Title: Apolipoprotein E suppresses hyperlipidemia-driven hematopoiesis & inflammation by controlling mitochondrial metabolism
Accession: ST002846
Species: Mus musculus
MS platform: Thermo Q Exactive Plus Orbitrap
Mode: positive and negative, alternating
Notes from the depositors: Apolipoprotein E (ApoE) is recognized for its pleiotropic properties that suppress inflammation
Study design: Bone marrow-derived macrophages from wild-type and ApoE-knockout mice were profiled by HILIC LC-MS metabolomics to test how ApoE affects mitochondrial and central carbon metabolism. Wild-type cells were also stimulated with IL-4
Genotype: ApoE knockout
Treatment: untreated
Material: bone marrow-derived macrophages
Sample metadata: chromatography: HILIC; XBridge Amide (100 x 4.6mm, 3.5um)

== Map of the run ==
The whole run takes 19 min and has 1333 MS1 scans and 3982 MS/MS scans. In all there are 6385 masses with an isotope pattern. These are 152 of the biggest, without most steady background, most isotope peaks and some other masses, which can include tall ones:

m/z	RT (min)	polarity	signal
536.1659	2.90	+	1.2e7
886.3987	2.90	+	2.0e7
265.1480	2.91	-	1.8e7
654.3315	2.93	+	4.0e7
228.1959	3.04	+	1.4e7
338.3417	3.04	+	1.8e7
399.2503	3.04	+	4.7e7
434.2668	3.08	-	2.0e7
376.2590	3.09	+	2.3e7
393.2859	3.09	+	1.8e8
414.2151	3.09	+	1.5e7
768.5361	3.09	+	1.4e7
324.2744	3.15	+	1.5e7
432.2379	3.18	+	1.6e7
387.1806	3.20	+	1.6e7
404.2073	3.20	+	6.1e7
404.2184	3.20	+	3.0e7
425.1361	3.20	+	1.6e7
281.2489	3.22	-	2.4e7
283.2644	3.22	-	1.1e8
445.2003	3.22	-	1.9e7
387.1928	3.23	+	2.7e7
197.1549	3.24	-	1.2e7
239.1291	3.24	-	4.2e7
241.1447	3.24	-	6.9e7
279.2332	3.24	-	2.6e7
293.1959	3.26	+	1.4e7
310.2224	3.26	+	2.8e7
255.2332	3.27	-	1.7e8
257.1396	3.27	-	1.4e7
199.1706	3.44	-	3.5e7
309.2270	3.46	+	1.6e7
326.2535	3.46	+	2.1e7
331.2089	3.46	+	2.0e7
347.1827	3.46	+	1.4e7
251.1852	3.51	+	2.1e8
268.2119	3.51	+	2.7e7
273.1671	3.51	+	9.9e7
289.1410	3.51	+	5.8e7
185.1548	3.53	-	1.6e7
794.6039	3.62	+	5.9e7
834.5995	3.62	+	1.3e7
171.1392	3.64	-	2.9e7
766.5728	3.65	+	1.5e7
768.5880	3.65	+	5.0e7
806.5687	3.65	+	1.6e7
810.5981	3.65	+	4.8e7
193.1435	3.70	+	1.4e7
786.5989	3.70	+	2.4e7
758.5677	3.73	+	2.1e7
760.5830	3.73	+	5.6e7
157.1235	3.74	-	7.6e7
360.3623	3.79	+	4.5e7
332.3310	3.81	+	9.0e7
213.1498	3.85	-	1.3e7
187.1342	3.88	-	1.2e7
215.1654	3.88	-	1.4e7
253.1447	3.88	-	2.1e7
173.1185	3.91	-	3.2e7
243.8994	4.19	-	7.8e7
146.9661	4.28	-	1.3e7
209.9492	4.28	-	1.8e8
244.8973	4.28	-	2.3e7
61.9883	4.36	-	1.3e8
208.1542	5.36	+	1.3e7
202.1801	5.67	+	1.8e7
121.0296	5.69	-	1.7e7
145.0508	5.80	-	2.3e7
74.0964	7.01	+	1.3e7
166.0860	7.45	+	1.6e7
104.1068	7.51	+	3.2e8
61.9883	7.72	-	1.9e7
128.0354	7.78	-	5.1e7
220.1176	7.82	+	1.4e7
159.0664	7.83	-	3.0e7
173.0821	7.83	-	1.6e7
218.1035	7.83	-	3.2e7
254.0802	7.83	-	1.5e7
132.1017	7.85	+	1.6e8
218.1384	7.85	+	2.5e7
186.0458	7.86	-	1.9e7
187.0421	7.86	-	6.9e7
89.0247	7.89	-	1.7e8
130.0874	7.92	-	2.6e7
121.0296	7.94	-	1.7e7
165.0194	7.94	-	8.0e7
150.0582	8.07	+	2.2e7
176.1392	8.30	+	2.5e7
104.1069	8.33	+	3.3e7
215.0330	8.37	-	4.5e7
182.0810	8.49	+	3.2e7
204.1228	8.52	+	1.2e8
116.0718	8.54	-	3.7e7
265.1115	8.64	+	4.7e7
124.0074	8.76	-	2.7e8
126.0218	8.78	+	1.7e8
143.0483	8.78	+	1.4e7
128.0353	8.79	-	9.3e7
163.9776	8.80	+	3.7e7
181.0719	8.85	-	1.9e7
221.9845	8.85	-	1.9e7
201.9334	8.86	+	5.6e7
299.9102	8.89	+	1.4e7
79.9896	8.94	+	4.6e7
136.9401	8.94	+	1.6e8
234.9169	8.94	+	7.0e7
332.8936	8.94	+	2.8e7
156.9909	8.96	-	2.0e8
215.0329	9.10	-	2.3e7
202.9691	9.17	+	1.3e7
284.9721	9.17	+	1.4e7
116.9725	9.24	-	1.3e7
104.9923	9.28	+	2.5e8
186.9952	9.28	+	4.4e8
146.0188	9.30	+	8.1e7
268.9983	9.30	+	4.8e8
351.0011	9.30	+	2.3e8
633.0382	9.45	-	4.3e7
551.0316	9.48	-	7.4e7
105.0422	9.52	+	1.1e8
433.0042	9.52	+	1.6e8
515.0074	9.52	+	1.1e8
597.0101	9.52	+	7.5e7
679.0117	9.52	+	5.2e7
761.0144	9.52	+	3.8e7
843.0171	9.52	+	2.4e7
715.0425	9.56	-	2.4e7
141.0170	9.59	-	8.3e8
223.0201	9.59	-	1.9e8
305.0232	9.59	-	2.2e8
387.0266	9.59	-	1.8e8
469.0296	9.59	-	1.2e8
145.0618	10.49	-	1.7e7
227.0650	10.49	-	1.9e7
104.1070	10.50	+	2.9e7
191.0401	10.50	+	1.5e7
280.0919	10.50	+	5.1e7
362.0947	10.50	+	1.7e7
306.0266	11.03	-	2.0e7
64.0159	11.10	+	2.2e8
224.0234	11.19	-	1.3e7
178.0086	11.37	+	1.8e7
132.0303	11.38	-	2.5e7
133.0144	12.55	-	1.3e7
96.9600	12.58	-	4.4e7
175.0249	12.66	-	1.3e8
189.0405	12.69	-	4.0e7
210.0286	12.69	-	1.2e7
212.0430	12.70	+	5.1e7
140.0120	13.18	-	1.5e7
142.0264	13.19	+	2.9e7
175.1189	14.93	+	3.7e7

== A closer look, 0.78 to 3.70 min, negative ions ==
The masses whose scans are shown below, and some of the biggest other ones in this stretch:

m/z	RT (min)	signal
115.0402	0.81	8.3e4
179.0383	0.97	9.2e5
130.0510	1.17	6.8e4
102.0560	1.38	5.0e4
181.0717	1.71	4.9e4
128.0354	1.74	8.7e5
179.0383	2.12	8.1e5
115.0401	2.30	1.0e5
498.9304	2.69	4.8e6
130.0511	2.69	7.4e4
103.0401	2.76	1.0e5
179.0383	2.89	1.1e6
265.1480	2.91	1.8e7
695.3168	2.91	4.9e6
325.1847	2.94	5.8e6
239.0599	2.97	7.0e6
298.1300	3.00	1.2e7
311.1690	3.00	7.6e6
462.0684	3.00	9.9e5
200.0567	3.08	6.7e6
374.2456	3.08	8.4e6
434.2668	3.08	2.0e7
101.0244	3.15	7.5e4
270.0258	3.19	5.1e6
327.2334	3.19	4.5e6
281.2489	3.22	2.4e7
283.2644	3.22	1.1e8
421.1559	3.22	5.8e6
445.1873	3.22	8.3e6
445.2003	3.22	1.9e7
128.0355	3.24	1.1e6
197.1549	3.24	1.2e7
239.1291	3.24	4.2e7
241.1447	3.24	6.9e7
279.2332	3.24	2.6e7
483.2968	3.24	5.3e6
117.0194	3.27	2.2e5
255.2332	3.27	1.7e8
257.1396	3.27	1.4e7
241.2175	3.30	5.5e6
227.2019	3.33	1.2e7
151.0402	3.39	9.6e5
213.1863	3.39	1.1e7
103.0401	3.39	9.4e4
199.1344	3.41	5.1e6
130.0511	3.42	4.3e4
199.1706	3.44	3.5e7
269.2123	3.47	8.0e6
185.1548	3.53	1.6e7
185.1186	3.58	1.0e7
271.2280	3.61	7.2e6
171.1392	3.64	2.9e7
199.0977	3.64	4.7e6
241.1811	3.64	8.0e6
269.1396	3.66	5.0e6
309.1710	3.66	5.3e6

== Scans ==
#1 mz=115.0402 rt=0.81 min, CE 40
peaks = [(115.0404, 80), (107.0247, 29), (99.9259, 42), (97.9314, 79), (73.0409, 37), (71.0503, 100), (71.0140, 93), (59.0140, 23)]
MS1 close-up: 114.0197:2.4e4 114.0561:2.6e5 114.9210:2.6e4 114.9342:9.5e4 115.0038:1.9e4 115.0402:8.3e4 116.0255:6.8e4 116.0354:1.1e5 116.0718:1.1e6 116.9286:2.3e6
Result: Ion formula C5H7O3-; adduct and structure open.
Assigned peaks:
- 115.0404 = precursor
- 71.0503 = C4H7O-
- 71.0140 = C3H3O2-
- 59.0140 = C2H3O2-

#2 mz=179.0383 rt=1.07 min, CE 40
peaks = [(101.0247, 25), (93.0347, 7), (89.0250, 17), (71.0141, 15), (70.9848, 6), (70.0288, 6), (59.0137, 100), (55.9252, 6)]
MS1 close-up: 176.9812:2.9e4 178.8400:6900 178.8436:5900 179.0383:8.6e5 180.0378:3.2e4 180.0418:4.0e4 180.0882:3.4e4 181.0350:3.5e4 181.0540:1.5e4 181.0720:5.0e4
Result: Likely formula C6H12O4S ([M-H]-, ion C6H11O4S-). Class: Organooxygen compounds.
Assigned peaks:
- 101.0247 = C4H5O3-
- 93.0347 = C6H5O-
- 89.0250 = C3H5O3-
- 71.0141 = C3H3O2-
- 59.0137 = C2H3O2-

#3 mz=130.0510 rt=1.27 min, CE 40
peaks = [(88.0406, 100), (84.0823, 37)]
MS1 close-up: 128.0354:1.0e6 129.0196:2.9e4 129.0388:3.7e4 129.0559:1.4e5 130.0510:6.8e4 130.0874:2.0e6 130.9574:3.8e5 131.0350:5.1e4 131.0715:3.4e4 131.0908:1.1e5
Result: Ion formula C5H8NO3-; adduct and structure open.
Assigned peaks:
- 88.0406 = C3H6NO2-

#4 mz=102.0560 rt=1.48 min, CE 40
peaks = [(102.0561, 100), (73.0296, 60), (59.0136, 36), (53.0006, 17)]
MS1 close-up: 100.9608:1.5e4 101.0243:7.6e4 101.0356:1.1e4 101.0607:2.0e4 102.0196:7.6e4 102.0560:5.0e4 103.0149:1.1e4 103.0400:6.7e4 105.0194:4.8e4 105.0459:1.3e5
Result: Likely formula C4H9NO2 ([M-H]-, ion C4H8NO2-).
Assigned peaks:
- 102.0561 = precursor
- 73.0296 = C3H5O2-
- 59.0136 = C2H3O2-

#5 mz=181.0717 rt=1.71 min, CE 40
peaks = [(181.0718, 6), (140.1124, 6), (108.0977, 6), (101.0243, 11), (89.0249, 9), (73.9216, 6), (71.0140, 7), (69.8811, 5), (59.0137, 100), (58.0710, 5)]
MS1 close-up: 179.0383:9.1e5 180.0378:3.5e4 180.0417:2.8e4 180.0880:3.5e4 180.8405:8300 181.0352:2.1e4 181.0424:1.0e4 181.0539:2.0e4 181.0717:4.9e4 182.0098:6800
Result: Ion formula C6H13O6-; adduct and structure open.
Assigned peaks:
- 181.0718 = precursor
- 101.0243 = C4H5O3-
- 89.0249 = C3H5O3-
- 71.0140 = C3H3O2-
- 59.0137 = C2H3O2-

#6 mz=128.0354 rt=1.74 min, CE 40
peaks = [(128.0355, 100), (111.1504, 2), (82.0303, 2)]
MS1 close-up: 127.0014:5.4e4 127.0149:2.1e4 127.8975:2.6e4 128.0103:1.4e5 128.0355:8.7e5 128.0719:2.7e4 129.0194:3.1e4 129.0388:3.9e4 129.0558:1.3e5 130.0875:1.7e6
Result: Ion formula C5H6NO3-; adduct and structure open.
Assigned peaks:
- 128.0355 = precursor
- 82.0303 = C4H4NO-

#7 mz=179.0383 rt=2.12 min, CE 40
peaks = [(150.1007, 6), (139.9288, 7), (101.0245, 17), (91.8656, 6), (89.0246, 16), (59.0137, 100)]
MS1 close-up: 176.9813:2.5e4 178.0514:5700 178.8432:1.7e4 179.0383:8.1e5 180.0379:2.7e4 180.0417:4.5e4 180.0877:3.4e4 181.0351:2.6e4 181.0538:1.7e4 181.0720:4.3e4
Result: Likely formula C6H12O4S ([M-H]-, ion C6H11O4S-).
Assigned peaks:
- 101.0245 = C4H5O3-
- 89.0246 = C3H5O3-
- 59.0137 = C2H3O2-

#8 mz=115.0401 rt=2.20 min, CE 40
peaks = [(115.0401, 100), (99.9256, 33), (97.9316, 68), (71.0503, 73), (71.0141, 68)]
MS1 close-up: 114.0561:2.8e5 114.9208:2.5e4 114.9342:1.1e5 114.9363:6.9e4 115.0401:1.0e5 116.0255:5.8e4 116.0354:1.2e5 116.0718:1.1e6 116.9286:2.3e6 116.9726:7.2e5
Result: Ion formula C5H7O3-; adduct and structure open.
Assigned peaks:
- 115.0401 = precursor
- 71.0503 = C4H7O-
- 71.0141 = C3H3O2-

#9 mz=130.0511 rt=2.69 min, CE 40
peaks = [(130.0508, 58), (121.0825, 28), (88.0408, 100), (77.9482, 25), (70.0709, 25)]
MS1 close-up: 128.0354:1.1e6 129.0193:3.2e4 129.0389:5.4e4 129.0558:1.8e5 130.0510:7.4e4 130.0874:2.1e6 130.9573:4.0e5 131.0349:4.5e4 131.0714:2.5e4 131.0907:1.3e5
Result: Ion formula C5H8NO3-; adduct and structure open.
Assigned peaks:
- 130.0508 = precursor
- 88.0408 = C3H6NO2-

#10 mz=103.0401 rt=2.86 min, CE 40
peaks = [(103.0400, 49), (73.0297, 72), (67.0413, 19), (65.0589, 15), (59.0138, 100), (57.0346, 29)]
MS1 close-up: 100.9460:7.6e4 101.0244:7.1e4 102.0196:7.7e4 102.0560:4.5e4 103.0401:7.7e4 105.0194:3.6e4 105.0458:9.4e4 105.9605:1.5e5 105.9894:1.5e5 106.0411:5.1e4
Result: Ion formula C4H7O3-; adduct and structure open.
Assigned peaks:
- 103.0400 = precursor
- 73.0297 = C3H5O2-
- 59.0138 = C2H3O2-
- 57.0346 = C3H5O-

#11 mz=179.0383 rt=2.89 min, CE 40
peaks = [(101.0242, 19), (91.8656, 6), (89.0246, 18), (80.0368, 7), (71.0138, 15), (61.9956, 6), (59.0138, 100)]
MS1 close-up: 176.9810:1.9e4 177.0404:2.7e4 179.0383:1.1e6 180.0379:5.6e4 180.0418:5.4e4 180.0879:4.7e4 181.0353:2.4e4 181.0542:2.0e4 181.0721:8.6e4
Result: Likely formula C6H12O4S ([M-H]-, ion C6H11O4S-). Class: Organooxygen compounds.
Assigned peaks:
- 101.0242 = C4H5O3-
- 89.0246 = C3H5O3-
- 71.0138 = C3H3O2-
- 59.0138 = C2H3O2-

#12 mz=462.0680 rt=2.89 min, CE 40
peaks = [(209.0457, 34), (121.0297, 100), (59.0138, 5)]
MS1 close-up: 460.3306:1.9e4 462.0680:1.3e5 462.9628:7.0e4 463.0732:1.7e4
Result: Formula C20H17NO12 ([M-H]-), rings plus double bonds: 13. No structure assigned.
Assigned peaks:
- 209.0457 = C10H9O5-
- 121.0297 = C7H5O2-
- 59.0138 = C2H3O2-

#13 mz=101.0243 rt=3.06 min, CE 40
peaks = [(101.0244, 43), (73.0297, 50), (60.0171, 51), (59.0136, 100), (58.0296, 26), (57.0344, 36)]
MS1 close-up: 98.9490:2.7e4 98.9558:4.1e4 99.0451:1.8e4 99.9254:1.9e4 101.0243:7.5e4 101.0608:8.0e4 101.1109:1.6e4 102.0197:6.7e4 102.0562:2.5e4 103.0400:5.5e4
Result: Ion formula C4H5O3-; adduct and structure open.
Assigned peaks:
- 101.0244 = precursor
- 73.0297 = C3H5O2-
- 59.0136 = C2H3O2-
- 57.0344 = C3H5O-

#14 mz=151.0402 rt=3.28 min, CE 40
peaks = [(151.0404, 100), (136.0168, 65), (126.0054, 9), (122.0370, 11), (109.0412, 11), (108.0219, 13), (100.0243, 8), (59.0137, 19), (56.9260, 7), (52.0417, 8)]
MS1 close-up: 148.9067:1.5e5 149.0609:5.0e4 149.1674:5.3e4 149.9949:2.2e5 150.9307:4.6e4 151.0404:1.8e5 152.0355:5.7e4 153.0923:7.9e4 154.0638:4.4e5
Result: Likely formula C8H8O3 ([M-H]-, ion C8H7O3-).
Assigned peaks:
- 151.0404 = precursor
- 136.0168 = C7H4O3-•
- 122.0370 = C7H6O2-•
- 108.0219 = C6H4O2-•
- 59.0137 = C2H3O2-
Ranked candidates for C8H8O3 [M-H]-:
- 4-hydroxy-5-methoxycyclohepta-2,4,6-trien-1-one, COc1ccc(=O)ccc1O, p=0.20
- 2-hydroxy-4-methoxybenzaldehyde, COc1ccc(C=O)c(O)c1, p=0.07
- COc1cc(=O)cccc1O (in silico), p=0.04
- none of these, p=0.69

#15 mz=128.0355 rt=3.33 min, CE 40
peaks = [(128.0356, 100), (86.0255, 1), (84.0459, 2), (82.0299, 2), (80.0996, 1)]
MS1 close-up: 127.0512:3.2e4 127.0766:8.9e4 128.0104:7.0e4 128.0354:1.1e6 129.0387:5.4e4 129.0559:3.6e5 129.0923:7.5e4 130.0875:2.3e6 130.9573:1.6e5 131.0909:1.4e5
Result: Ion formula C5H6NO3-; adduct and structure open.
Assigned peaks:
- 128.0356 = precursor
- 86.0255 = C3H4NO2-
- 84.0459 = C4H6NO-
- 82.0299 = C4H4NO-

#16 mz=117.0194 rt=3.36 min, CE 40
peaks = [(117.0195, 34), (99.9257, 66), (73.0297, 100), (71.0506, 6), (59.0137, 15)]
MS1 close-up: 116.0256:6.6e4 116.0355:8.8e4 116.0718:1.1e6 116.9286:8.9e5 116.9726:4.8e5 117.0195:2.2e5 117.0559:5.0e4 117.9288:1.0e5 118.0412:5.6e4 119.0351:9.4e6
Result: Ion formula C4H5O4-; adduct and structure open.
Assigned peaks:
- 117.0195 = precursor
- 73.0297 = C3H5O2-
- 59.0137 = C2H3O2-

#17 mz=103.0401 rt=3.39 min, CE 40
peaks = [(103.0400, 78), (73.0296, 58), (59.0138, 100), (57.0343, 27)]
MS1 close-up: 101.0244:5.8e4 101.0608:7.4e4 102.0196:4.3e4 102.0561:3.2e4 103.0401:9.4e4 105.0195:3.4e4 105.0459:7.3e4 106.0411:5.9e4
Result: Ion formula C4H7O3-; adduct and structure open.
Assigned peaks:
- 103.0400 = precursor
- 73.0296 = C3H5O2-
- 59.0138 = C2H3O2-
- 57.0343 = C3H5O-

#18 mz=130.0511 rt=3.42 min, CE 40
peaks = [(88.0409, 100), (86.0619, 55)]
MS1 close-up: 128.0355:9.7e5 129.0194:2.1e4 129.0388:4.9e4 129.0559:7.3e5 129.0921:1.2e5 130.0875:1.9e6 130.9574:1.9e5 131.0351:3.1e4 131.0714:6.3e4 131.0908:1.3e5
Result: Ion formula C5H8NO3-; adduct and structure open.
Assigned peaks:
- 88.0409 = C3H6NO2-
- 86.0619 = C4H8NO-

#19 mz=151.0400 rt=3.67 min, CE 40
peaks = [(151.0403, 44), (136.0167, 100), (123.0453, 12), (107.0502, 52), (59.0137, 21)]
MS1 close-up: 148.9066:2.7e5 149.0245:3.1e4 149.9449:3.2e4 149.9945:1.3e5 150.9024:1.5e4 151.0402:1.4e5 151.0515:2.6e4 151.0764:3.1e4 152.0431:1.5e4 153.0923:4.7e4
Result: Likely formula C8H8O3 ([M-H]-, ion C8H7O3-).
Assigned peaks:
- 151.0403 = precursor
- 136.0167 = C7H4O3-•
- 123.0453 = C7H7O2-
- 107.0502 = C7H7O-
- 59.0137 = C2H3O2-
Ranked candidates for C8H8O3 [M-H]-:
- COC1=CC(=CO)C=CC1=O, p=0.21
- Ortho-Vanillin, COc1cccc(C=O)c1O, p=0.07
- 3-Methoxytropolone, COc1ccccc(O)c1=O, p=0.04
- 2-Hydroxy-5-methoxybenzaldehyde, COc1ccc(O)c(C=O)c1, p=0.04
- none of these, p=0.64

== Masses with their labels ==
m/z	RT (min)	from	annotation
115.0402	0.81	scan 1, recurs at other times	C5H7O3- (perhaps background, or a peak's tail)
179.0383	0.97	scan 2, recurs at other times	probably C6H12O4S [M-H]- (perhaps background, or a peak's tail)
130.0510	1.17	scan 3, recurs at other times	C5H8NO3- (perhaps background, or a peak's tail)
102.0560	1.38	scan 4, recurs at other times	probably C4H9NO2 [M-H]- (perhaps background, or a peak's tail)
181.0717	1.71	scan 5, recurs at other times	C6H13O6- (perhaps background, or a peak's tail)
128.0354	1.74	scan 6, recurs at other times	C5H6NO3- (perhaps background, or a peak's tail)
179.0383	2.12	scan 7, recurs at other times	probably C6H12O4S [M-H]- (perhaps background, or a peak's tail)
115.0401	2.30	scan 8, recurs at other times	C5H7O3- (perhaps background, or a peak's tail)
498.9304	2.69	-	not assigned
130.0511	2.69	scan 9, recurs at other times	C5H8NO3- (perhaps background, or a peak's tail)
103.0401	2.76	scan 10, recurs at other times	C4H7O3- (perhaps background, or a peak's tail)
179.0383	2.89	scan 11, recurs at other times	probably C6H12O4S [M-H]- (perhaps background, or a peak's tail)
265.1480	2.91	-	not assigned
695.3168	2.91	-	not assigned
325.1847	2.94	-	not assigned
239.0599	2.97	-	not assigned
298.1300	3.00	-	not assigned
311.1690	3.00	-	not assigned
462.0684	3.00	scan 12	probably C20H17NO12 [M-H]-
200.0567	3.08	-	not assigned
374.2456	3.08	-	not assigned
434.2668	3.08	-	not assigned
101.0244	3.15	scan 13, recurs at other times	C4H5O3- (perhaps background, or a peak's tail)
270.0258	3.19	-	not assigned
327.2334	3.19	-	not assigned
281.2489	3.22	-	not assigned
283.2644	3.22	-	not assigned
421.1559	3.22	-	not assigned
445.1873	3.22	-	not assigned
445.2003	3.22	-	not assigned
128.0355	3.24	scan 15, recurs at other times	C5H6NO3- (perhaps background, or a peak's tail)
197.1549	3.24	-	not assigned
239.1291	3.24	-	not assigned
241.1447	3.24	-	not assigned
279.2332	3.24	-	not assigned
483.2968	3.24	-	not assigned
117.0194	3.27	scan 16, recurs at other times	C4H5O4- (perhaps background, or a peak's tail)
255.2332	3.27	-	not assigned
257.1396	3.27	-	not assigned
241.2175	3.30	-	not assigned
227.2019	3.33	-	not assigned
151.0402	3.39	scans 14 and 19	probably C8H8O3 [M-H]-
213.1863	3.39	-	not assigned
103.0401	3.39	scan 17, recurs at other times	C4H7O3- (perhaps background, or a peak's tail)
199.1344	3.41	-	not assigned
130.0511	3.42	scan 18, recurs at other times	C5H8NO3- (perhaps background, or a peak's tail)
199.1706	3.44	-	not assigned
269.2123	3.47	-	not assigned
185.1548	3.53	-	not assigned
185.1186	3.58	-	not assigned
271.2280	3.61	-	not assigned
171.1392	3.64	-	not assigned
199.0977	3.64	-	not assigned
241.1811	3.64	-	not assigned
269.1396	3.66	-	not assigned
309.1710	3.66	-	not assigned